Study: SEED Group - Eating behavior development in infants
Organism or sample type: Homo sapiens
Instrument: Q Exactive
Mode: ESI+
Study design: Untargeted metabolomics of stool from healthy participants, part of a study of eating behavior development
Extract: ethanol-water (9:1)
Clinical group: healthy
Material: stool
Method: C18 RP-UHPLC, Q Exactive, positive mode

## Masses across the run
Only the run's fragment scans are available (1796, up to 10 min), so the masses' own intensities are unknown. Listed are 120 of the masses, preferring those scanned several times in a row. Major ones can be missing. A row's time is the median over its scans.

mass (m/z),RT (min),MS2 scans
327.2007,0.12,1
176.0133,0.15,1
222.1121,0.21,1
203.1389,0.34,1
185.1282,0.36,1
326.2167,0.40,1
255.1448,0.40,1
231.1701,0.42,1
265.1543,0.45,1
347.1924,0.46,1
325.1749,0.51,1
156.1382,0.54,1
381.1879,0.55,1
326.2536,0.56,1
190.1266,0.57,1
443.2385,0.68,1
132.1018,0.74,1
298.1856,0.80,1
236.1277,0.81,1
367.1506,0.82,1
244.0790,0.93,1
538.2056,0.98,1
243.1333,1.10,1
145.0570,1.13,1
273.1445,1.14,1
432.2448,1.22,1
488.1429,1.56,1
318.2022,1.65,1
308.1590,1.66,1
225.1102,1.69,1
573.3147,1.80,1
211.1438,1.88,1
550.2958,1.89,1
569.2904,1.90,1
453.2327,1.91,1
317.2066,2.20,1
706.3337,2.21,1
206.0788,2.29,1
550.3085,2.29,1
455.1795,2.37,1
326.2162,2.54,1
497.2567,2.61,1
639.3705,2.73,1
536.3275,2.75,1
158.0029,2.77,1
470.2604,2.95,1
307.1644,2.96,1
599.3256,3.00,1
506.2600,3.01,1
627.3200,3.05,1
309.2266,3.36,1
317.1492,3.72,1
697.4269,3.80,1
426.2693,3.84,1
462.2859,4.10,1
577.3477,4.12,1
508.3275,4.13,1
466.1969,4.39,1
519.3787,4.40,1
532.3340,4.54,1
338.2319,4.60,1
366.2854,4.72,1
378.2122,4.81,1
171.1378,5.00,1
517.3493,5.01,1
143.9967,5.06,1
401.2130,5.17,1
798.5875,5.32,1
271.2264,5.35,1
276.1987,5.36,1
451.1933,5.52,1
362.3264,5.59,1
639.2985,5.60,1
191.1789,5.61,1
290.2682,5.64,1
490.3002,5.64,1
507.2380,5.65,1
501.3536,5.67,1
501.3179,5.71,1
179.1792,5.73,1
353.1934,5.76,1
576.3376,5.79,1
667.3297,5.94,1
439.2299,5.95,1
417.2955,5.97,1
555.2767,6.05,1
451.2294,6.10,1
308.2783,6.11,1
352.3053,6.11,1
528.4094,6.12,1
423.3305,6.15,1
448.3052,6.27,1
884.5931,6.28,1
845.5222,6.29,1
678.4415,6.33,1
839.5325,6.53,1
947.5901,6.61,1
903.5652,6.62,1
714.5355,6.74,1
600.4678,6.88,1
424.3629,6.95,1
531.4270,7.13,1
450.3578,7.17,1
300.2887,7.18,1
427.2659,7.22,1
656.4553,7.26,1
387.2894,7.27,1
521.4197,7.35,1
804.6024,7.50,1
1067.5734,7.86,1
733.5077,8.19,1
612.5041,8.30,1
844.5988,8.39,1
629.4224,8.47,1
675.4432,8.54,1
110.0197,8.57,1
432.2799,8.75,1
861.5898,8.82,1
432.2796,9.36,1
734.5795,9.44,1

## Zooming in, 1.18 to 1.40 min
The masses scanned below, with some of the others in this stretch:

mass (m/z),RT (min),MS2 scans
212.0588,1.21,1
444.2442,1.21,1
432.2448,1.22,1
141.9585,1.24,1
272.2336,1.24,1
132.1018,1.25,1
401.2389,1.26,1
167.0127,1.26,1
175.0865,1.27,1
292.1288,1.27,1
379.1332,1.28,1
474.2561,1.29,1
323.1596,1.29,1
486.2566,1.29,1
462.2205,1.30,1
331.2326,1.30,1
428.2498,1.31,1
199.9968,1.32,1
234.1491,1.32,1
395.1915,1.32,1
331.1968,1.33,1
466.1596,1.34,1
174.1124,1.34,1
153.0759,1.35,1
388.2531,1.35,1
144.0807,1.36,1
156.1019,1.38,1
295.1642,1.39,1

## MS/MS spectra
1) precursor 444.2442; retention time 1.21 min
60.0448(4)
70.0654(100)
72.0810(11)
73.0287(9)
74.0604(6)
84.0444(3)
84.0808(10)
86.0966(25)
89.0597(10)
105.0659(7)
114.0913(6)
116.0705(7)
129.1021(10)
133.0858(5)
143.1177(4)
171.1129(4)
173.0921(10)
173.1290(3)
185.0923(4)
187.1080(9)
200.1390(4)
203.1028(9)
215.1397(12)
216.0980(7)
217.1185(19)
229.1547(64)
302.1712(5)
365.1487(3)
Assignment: C19H34N5O7+; most likely C19H33N5O7 as [M+H]+. No structure assigned.
Annotated peaks:
- 60.0448: C2H6NO+
- 70.0654: C4H8N+
- 72.0810: C4H10N+
- 73.0287: C3H5O2+
- 74.0604: C3H8NO+
- 84.0808: C5H10N+
- 86.0966: C5H12N+
- 89.0597: C4H9O2+
- 105.0659: C3H9N2O2+
- 114.0913: C6H12NO+
- 116.0705: C5H10NO2+
- 129.1021: C6H13N2O+
- 143.1177: C7H15N2O+
- 173.0921: C7H13N2O3+
- 185.0923: C8H13N2O3+
- 187.1080: C8H15N2O3+
- 203.1028: C8H15N2O4+
- 215.1397: C10H19N2O3+
- 216.0980: C8H14N3O4+
- 217.1185: C9H17N2O4+
- 229.1547: C11H21N2O3+
- 302.1712: C13H24N3O5+ loss of C6H10N2O2

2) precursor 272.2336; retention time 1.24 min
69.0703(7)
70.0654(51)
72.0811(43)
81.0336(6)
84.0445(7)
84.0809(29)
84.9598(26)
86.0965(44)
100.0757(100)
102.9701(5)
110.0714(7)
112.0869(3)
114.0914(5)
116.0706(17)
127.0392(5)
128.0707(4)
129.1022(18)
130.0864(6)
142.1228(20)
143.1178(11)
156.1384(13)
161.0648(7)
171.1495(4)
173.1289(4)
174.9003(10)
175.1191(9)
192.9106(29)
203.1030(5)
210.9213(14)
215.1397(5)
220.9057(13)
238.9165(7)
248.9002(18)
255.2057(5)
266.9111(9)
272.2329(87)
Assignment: Ion formula C14H30N3O2+; adduct and structure open.
Annotated peaks:
- 69.0703: C5H9+
- 70.0654: C4H8N+
- 72.0811: C4H10N+
- 81.0336: C5H5O+
- 84.0445: C4H6NO+ loss of C10H24N2O
- 84.0809: C5H10N+ loss of C9H20N2O2
- 86.0965: C5H12N+ loss of C9H18N2O2
- 100.0757: C5H10NO+ loss of C9H20N2O
- 110.0714: C5H8N3+
- 114.0914: C6H12NO+ loss of C8H18N2O
- 116.0706: C5H10NO2+ loss of C9H20N2
- 128.0707: C6H10NO2+ loss of C8H20N2
- 129.1022: C6H13N2O+ loss of C8H17NO
- 130.0864: C6H12NO2+ loss of C8H18N2
- 142.1228: C8H16NO+ loss of C6H14N2O
- 143.1178: C7H15N2O+ loss of C7H15NO
- 156.1384: C9H18NO+ loss of C5H12N2O
- 173.1289: C8H17N2O2+ loss of C6H13N
- 255.2057: C14H27N2O2+ loss of NH3
- 272.2329: C14H30N3O2+ (precursor)

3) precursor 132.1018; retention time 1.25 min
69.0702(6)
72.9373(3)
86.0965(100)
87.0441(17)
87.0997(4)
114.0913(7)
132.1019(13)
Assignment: C6H14NO2+; most likely C6H13NO2 as [M+H]+. No structure assigned. Class: Carboxylic acids and derivatives.
Annotated peaks:
- 69.0702: C5H9+ loss of CH5NO2
- 86.0965: C5H12N+ loss of CH2O2
- 87.0441: C4H7O2+ loss of C2H7N
- 114.0913: C6H12NO+ loss of H2O
- 132.1019: C6H14NO2+ (precursor)
Structure candidates for C6H13NO2 [M+H]+, most likely first:
- 0.05 2-(propylamino)propanoic acid, CCCNC(C)C(=O)O
- 0.05 Leucine, CC(C)CC(N)C(=O)O
- 0.90 not listed

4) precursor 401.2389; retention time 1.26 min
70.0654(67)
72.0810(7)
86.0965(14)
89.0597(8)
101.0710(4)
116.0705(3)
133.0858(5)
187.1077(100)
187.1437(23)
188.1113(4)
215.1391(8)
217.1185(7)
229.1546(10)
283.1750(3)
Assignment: C18H33N4O6+; most likely C18H32N4O6 as [M+H]+. No structure assigned. Class: Polypeptides.
Annotated peaks:
- 70.0654: C4H8N+
- 72.0810: C4H10N+
- 86.0965: C5H12N+
- 89.0597: C4H9O2+
- 101.0710: C4H9N2O+
- 187.1077: C8H15N2O3+
- 187.1437: C9H19N2O2+
- 215.1391: C10H19N2O3+ loss of C8H14N2O3
- 217.1185: C9H17N2O4+ loss of C9H16N2O2
- 229.1546: C11H21N2O3+ loss of C7H12N2O3
Structure candidates for C18H32N4O6 [M+H]+, most likely first:
- 0.08 CCC(C)C(NC(=O)C(N)C(C)O)C(=O)N1CCCC1C(=O)NC(C)C(=O)O (in silico)
- 0.06 CC(C)CC(NC(=O)C(N)C(C)O)C(=O)N1CCCC1C(=O)NC(C)C(=O)O (in silico)
- 0.86 not listed

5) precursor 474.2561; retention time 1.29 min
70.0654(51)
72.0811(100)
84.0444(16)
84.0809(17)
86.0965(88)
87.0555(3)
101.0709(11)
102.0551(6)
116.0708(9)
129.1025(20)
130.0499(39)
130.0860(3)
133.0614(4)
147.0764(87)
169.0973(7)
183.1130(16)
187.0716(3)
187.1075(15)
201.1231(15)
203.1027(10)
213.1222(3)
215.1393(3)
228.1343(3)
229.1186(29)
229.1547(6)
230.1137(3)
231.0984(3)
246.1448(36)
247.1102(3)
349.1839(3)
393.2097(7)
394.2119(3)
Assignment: C20H36N5O8+; most likely C20H35N5O8 as [M+H]+. No structure assigned.
Annotated peaks:
- 70.0654: C4H8N+
- 72.0811: C4H10N+
- 84.0444: C4H6NO+
- 84.0809: C5H10N+
- 86.0965: C5H12N+
- 101.0709: C4H9N2O+
- 102.0551: C4H8NO2+
- 116.0708: C5H10NO2+
- 129.1025: C6H13N2O+
- 130.0499: C5H8NO3+
- 147.0764: C5H11N2O3+
- 169.0973: C8H13N2O2+
- 183.1130: C9H15N2O2+
- 187.1075: C8H15N2O3+
- 201.1231: C9H17N2O3+
- 203.1027: C8H15N2O4+
- 229.1186: C10H17N2O4+
- 229.1547: C11H21N2O3+
- 246.1448: C10H20N3O4+

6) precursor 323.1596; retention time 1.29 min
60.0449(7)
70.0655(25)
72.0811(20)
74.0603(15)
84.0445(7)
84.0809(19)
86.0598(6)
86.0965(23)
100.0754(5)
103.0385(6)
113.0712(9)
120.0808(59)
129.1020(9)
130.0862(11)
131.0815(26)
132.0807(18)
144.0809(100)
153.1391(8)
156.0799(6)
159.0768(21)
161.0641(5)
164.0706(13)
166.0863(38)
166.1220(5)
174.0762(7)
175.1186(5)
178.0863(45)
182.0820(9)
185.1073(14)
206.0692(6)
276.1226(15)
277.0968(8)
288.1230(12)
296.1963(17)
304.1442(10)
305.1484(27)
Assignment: Ion formula C16H23N2O5+; adduct and structure open.
Annotated peaks:
- 60.0449: C2H6NO+
- 70.0655: C4H8N+
- 72.0811: C4H10N+
- 74.0603: C3H8NO+
- 84.0445: C4H6NO+
- 84.0809: C5H10N+
- 86.0598: C4H8NO+
- 86.0965: C5H12N+
- 100.0754: C5H10NO+
- 103.0385: C4H7O3+
- 113.0712: C5H9N2O+
- 120.0808: C8H10N+
- 129.1020: C6H13N2O+ loss of C10H10O4
- 130.0862: C6H12NO2+ loss of C10H11NO3
- 131.0815: C5H11N2O2+ loss of C11H12O3
- 132.0807: C9H10N+ loss of C7H13NO5
- 144.0809: C10H10N+ loss of C6H13NO5
- 153.1391: C9H17N2+ loss of C7H6O5
- 156.0799: C11H10N+ loss of C5H13NO5
- 159.0768: C6H11N2O3+ loss of C10H12O2
- 164.0706: C9H10NO2+ loss of C7H13NO3
- 166.0863: C9H12NO2+ loss of C7H11NO3
- 166.1220: C10H16NO+ loss of C6H7NO4
- 174.0762: C7H12NO4+ loss of C9H11NO
- 178.0863: C10H12NO2+ loss of C6H11NO3
- 182.0820: C9H12NO3+ loss of C7H11NO2
- 185.1073: C12H13N2+ loss of C4H10O5
- 276.1226: C15H18NO4+ loss of CH5NO
- 288.1230: C16H18NO4+ loss of H2O + NH3
- 305.1484: C16H21N2O4+ loss of H2O

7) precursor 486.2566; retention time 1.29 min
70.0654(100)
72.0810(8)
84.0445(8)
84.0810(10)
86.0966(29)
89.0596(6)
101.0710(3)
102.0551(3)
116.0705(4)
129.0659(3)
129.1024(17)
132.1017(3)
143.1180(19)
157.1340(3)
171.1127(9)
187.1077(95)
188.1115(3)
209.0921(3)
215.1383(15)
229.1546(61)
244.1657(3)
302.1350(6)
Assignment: Low-mass fragments fit 143.1180 C7H15N2O+, 129.1024 C6H13N2O+, 89.0596 C4H9O2+, 86.0966 C5H12N+, 84.0810 C5H10N+, 84.0445 C4H6NO+, 72.0810 C4H10N+, 70.0654 C4H8N+. Commonly read as 86.0966 (leucine or isoleucine immonium), 70.0654 (proline immonium), though other structures fit.

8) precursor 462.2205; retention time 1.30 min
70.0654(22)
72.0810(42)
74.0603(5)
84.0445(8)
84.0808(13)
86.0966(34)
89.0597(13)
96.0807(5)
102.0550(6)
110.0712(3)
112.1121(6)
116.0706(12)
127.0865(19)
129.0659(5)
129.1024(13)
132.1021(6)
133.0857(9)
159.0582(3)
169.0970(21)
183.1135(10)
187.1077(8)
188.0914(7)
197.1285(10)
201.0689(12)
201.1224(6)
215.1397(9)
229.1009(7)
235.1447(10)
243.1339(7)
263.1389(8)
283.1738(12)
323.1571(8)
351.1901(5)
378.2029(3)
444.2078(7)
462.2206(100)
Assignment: Low-mass fragments fit 132.1021 C6H14NO2+, 129.1024 C6H13N2O+, 129.0659 C5H9N2O2+, 127.0865 C6H11N2O+, 116.0706 C5H10NO2+, 112.1121 C7H14N+, 110.0712 C5H8N3+, 102.0550 C4H8NO2+, 96.0807 C6H10N+, 89.0597 C4H9O2+, 86.0966 C5H12N+, 84.0808 C5H10N+, 84.0445 C4H6NO+, 74.0603 C3H8NO+, 72.0810 C4H10N+, 70.0654 C4H8N+. Commonly read as 89.0597 (polyethylene glycol unit), 86.0966 (leucine or isoleucine immonium), 84.0808 (lysine or pipecolate immonium), though other structures fit.

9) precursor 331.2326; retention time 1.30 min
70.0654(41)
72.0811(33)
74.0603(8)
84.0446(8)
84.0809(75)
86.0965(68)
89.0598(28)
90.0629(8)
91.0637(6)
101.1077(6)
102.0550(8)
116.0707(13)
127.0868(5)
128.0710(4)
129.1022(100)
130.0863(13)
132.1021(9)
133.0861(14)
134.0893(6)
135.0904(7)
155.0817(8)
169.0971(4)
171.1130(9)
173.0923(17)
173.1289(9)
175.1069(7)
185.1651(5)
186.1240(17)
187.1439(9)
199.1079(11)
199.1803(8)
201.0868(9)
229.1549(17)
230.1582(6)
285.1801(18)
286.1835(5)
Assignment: Best ion formula, uncertain: C15H31N4O4+. This scan alone may not settle the call.
Annotated peaks:
- 70.0654: C4H8N+
- 72.0811: C4H10N+
- 74.0603: C3H8NO+
- 84.0446: C4H6NO+
- 84.0809: C5H10N+
- 86.0965: C5H12N+
- 101.1077: C5H13N2+
- 102.0550: C4H8NO2+
- 116.0707: C5H10NO2+
- 127.0868: C6H11N2O+
- 128.0710: C6H10NO2+
- 129.1022: C6H13N2O+
- 130.0863: C6H12NO2+
- 132.1021: C6H14NO2+ loss of C9H17N3O2
- 155.0817: C7H11N2O2+ loss of C8H20N2O2
- 169.0971: C8H13N2O2+ loss of C7H18N2O2
- 171.1130: C8H15N2O2+ loss of C7H16N2O2
- 173.0923: C7H13N2O3+ loss of C8H18N2O
- 173.1289: C8H17N2O2+ loss of C7H14N2O2
- 175.1069: C7H15N2O3+ loss of C8H16N2O
- 185.1651: C10H21N2O+ loss of C5H10N2O3
- 186.1240: C8H16N3O2+ loss of C7H15NO2
- 187.1439: C9H19N2O2+ loss of C6H12N2O2
- 199.1079: C9H15N2O3+ loss of C6H16N2O
- 199.1803: C11H23N2O+ loss of C4H8N2O3
- 201.0868: C8H13N2O4+ loss of C7H18N2
- 229.1549: C11H21N2O3+ loss of C4H10N2O
- 285.1801: C14H25N2O4+ loss of CH6N2

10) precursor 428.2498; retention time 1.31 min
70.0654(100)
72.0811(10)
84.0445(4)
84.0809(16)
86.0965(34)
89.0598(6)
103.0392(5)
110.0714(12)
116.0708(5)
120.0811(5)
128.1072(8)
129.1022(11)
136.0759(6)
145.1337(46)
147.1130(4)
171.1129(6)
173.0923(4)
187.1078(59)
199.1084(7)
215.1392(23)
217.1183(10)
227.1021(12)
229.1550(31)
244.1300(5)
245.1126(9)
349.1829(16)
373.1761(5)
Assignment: Low-mass fragments fit 171.1129 C8H15N2O2+, 145.1337 C7H17N2O+, 136.0759 C8H10NO+, 129.1022 C6H13N2O+, 128.1072 C7H14NO+, 116.0708 C5H10NO2+, 103.0392 C4H7O3+, 89.0598 C4H9O2+, 86.0965 C5H12N+, 84.0809 C5H10N+, 72.0811 C4H10N+, 70.0654 C4H8N+. Commonly read as 86.0965 (leucine or isoleucine immonium), 84.0809 (lysine or pipecolate immonium), 70.0654 (proline immonium), though other structures fit. Ranked ion formulas (unconfirmed): C19H34N5O6+ 0.15.

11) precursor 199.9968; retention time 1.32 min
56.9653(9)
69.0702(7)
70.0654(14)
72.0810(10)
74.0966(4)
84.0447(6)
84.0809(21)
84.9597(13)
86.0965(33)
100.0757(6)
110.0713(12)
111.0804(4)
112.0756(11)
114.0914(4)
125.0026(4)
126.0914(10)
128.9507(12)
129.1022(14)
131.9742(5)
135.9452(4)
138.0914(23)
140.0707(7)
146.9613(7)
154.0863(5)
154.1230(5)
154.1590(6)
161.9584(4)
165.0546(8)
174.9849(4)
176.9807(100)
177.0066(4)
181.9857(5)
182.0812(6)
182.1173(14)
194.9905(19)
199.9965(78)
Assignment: Likely inorganic or metal-containing ion.

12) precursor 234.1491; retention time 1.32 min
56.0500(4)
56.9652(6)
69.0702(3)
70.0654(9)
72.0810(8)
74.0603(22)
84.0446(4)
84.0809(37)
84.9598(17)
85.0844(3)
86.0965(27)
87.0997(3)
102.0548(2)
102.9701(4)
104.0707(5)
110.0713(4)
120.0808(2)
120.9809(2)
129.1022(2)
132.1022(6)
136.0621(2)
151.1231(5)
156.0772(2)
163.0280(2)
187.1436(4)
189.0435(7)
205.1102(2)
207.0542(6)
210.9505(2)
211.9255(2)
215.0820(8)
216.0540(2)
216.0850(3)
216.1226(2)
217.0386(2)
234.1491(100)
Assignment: Ion formula C14H20NO2+; adduct and structure open.
Annotated peaks:
- 56.0500: C3H6N+ loss of C11H14O2
- 69.0702: C5H9+ loss of C9H11NO2
- 70.0654: C4H8N+ loss of C10H12O2
- 72.0810: C4H10N+ loss of C10H10O2
- 74.0603: C3H8NO+ loss of C11H12O
- 84.0446: C4H6NO+ loss of C10H14O
- 84.0809: C5H10N+ loss of C9H10O2
- 86.0965: C5H12N+ loss of C9H8O2
- 102.0548: C4H8NO2+ loss of C10H12
- 104.0707: C4H10NO2+ loss of C10H10
- 120.0808: C8H10N+ loss of C6H10O2
- 132.1022: C6H14NO2+ loss of C8H6
- 234.1491: C14H20NO2+ (precursor)
Structure candidates for C14H19NO2 [M+H]+, most likely first:
- 0.25 Methylphenidate, COC(=O)C(c1ccccc1)C1CCCCN1
- 0.75 not listed

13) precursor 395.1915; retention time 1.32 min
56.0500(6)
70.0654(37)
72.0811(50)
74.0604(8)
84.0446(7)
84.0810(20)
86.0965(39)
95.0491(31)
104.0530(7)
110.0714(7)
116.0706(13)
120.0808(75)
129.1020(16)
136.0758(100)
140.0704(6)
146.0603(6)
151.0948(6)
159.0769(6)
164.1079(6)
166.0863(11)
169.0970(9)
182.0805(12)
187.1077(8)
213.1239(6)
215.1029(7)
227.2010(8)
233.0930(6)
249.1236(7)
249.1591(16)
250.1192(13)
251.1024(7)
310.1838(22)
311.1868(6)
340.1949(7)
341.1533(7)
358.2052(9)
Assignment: [M+H]+ of C18H26N4O6; a weak lead is Asn-Tyr-Val, CC(C)C(NC(=O)C(Cc1ccc(O)cc1)NC(=O)C(N)CC(N)=O)C(=O)O or something close to it.
Annotated peaks:
- 56.0500: C3H6N+
- 70.0654: C4H8N+
- 72.0811: C4H10N+
- 74.0604: C3H8NO+
- 84.0446: C4H6NO+
- 84.0810: C5H10N+
- 86.0965: C5H12N+
- 95.0491: C6H7O+
- 110.0714: C5H8N3+
- 116.0706: C5H10NO2+
- 120.0808: C8H10N+
- 129.1020: C6H13N2O+
- 136.0758: C8H10NO+
- 140.0704: C7H10NO2+
- 146.0603: C9H8NO+
- 159.0769: C6H11N2O3+
- 164.1079: C10H14NO+
- 166.0863: C9H12NO2+
- 169.0970: C8H13N2O2+
- 182.0805: C9H12NO3+
- 187.1077: C8H15N2O3+
- 213.1239: C10H17N2O3+ loss of C8H10N2O3
- 215.1029: C9H15N2O4+ loss of C9H12N2O2
- 233.0930: C12H13N2O3+ loss of C6H14N2O3
- 249.1236: C13H17N2O3+ loss of C5H10N2O3
- 249.1591: C14H21N2O2+ loss of C4H6N2O4
- 250.1192: C12H16N3O3+ loss of C6H11NO3
- 251.1024: C12H15N2O4+ loss of C6H12N2O2

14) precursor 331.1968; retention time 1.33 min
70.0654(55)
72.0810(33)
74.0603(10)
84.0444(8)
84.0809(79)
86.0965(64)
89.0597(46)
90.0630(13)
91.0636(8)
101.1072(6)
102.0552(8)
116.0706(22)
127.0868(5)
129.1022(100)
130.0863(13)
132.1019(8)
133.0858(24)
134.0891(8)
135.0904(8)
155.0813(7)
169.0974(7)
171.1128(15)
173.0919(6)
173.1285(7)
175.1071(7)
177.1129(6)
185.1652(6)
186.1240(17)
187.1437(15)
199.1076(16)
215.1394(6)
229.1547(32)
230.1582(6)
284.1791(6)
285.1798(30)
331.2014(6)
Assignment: Best ion formula, uncertain: C14H27N4O5+.
Annotated peaks:
- 70.0654: C4H8N+
- 72.0810: C4H10N+
- 74.0603: C3H8NO+
- 84.0444: C4H6NO+
- 84.0809: C5H10N+
- 86.0965: C5H12N+
- 89.0597: C4H9O2+
- 101.1072: C5H13N2+
- 102.0552: C4H8NO2+
- 116.0706: C5H10NO2+
- 127.0868: C6H11N2O+
- 129.1022: C6H13N2O+
- 130.0863: C6H12NO2+
- 132.1019: C6H14NO2+ loss of C8H13N3O3
- 155.0813: C7H11N2O2+ loss of C7H16N2O3
- 169.0974: C8H13N2O2+ loss of C6H14N2O3
- 171.1128: C8H15N2O2+ loss of C6H12N2O3
- 173.0919: C7H13N2O3+ loss of C7H14N2O2
- 173.1285: C8H17N2O2+ loss of C6H10N2O3
- 175.1071: C7H15N2O3+ loss of C7H12N2O2
- 185.1652: C10H21N2O+ loss of C4H6N2O4
- 186.1240: C8H16N3O2+ loss of C6H11NO3
- 187.1437: C9H19N2O2+ loss of C5H8N2O3
- 199.1076: C9H15N2O3+ loss of C5H12N2O2
- 215.1394: C10H19N2O3+ loss of C4H8N2O2
- 229.1547: C11H21N2O3+ loss of C3H6N2O2
- 331.2014: C14H27N4O5+ (precursor)
Structure candidates for C14H26N4O5 [M+H]+, most likely first:
- 0.14 Lys-Ser-Pro, NCCCCC(N)C(=O)NC(CO)C(=O)N1CCCC1C(=O)O
- 0.86 not listed

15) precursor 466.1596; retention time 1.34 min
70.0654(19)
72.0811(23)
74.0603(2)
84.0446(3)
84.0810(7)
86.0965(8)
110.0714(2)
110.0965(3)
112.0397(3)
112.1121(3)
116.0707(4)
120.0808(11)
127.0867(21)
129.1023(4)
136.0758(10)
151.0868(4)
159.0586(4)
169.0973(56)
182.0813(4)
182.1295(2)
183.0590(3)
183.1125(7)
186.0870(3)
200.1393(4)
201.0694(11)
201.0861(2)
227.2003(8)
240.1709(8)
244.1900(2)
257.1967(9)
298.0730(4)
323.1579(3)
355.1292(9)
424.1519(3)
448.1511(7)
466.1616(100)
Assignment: Precursor loses H2O to 448.1511. Ranked ion formulas (unconfirmed): C24H24N3O7+ 0.54. If right, neutral C24H23N3O7, [M+H]+. Assuming C24H24N3O7+: peaks explained: 448.1511 C24H22N3O6+, 355.1292 C19H19N2O5+, 201.0694 C16H9+, 186.0870 C7H12N3O3+, 183.1125 C9H15N2O2+, 182.0813 C9H12NO3+, 169.0973 C8H13N2O2+, 151.0868 C8H11N2O+, 136.0758 C8H10NO+, 129.1023 C6H13N2O+, 127.0867 C6H11N2O+, 120.0808 C8H10N+, 116.0707 C5H10NO2+, 112.1121 C7H14N+, 112.0397 C5H6NO2+, 110.0965 C7H12N+, 86.0965 C5H12N+, 84.0810 C5H10N+, 84.0446 C4H6NO+, 72.0811 C4H10N+, 70.0654 C4H8N+.

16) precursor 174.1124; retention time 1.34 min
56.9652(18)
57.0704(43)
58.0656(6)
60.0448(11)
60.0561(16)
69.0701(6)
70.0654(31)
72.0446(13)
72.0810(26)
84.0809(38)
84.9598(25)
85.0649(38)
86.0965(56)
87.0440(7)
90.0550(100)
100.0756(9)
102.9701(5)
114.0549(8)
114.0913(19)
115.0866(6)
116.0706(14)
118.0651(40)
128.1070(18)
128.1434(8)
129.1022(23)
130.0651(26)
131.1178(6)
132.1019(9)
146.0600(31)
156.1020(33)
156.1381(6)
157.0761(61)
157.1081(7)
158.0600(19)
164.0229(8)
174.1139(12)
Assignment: C8H16NO3+; most likely C8H15NO3 as [M+H]+. No structure assigned.
Annotated peaks:
- 57.0704: C4H9+ loss of C4H7NO3
- 58.0656: C3H8N+ loss of C5H8O3
- 60.0448: C2H6NO+ loss of C6H10O2
- 69.0701: C5H9+ loss of C3H7NO3
- 70.0654: C4H8N+ loss of C4H8O3
- 72.0446: C3H6NO+ loss of C5H10O2
- 72.0810: C4H10N+ loss of C4H6O3
- 84.0809: C5H10N+ loss of C3H6O3
- 85.0649: C5H9O+ loss of C3H7NO2
- 86.0965: C5H12N+ loss of C3H4O3
- 87.0440: C4H7O2+ loss of C4H9NO
- 90.0550: C3H8NO2+ loss of C5H8O
- 100.0756: C5H10NO+ loss of C3H6O2
- 114.0549: C5H8NO2+ loss of C3H8O
- 114.0913: C6H12NO+ loss of C2H4O2
- 116.0706: C5H10NO2+ loss of C3H6O
- 128.1070: C7H14NO+ loss of CH2O2
- 132.1019: C6H14NO2+ loss of C2H2O
- 156.1020: C8H14NO2+ loss of H2O
- 174.1139: C8H16NO3+ (precursor)

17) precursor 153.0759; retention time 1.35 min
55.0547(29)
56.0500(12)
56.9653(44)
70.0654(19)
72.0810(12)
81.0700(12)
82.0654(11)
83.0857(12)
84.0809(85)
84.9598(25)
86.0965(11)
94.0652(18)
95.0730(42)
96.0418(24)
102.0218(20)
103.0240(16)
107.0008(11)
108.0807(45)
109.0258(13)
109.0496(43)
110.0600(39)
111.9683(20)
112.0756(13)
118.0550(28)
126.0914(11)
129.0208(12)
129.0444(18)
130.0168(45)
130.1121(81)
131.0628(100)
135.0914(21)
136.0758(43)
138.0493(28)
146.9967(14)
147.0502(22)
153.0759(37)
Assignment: Low-mass fragments fit 110.0600 C6H8NO+, 86.0965 C5H12N+, 84.0809 C5H10N+, 83.0857 C6H11+, 82.0654 C5H8N+, 70.0654 C4H8N+, 56.0500 C3H6N+. Commonly read as 84.0809 (lysine or pipecolate immonium), 70.0654 (proline immonium), though other structures fit.

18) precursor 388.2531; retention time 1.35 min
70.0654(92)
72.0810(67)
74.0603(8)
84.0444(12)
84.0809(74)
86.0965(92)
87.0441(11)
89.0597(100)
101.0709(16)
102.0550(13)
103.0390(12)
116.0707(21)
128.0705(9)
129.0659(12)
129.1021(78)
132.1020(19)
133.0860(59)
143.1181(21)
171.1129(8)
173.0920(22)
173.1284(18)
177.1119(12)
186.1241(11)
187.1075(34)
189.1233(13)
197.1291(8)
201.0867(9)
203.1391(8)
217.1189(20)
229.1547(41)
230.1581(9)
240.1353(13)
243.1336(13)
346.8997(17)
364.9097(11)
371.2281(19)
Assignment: Best ion formula, uncertain: C17H34N5O5+. This scan alone may not settle the call.
Annotated peaks:
- 70.0654: C4H8N+
- 72.0810: C4H10N+
- 74.0603: C3H8NO+
- 84.0444: C4H6NO+
- 84.0809: C5H10N+
- 86.0965: C5H12N+
- 87.0441: C4H7O2+
- 101.0709: C4H9N2O+
- 102.0550: C4H8NO2+
- 103.0390: C4H7O3+
- 116.0707: C5H10NO2+
- 128.0705: C6H10NO2+
- 129.0659: C5H9N2O2+
- 129.1021: C6H13N2O+
- 132.1020: C6H14NO2+
- 143.1181: C7H15N2O+
- 171.1129: C8H15N2O2+
- 173.0920: C7H13N2O3+
- 173.1284: C8H17N2O2+
- 186.1241: C8H16N3O2+
- 187.1075: C8H15N2O3+
- 189.1233: C8H17N2O3+ loss of C9H17N3O2
- 197.1291: C10H17N2O2+ loss of C7H17N3O3
- 201.0867: C8H13N2O4+ loss of C9H21N3O
- 203.1391: C9H19N2O3+ loss of C8H15N3O2
- 217.1189: C9H17N2O4+ loss of C8H17N3O
- 229.1547: C11H21N2O3+ loss of C6H13N3O2
- 243.1336: C11H19N2O4+ loss of C6H15N3O
- 371.2281: C17H31N4O5+ loss of NH3

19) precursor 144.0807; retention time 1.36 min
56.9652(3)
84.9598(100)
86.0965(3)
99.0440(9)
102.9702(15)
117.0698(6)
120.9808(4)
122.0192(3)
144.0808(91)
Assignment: Best ion formula, uncertain: C10H10N+. Much of the strong signal is not assigned to this ion.

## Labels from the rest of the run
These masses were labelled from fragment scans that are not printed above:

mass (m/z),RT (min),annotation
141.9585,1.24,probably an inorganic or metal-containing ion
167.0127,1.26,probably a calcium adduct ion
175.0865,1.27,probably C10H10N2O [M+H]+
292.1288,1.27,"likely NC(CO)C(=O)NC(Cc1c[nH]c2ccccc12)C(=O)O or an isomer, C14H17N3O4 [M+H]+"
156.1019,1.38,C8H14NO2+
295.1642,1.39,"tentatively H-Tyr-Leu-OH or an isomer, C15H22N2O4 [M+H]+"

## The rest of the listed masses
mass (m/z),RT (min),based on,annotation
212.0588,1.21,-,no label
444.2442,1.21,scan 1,probably C19H33N5O7 [M+H]+
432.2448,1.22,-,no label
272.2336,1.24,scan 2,C14H30N3O2+
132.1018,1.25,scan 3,probably C6H13NO2 [M+H]+
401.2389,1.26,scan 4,probably C18H32N4O6 [M+H]+
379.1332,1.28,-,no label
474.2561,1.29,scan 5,probably C20H35N5O8 [M+H]+
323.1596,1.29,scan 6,C16H23N2O5+
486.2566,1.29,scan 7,no label
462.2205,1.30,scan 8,no label
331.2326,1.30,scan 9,tentatively C15H31N4O4+
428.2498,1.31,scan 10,no label
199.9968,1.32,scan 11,probably an inorganic or metal-containing ion
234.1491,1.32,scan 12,C14H20NO2+
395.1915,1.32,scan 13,"tentatively Asn-Tyr-Val or an isomer, C18H26N4O6 [M+H]+"
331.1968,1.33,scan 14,tentatively C14H27N4O5+
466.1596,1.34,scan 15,no label
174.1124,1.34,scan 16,probably C8H15NO3 [M+H]+
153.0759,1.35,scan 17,no label
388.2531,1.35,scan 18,tentatively C17H34N5O5+
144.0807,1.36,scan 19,tentatively C10H10N+ (the spectrum may be mixed)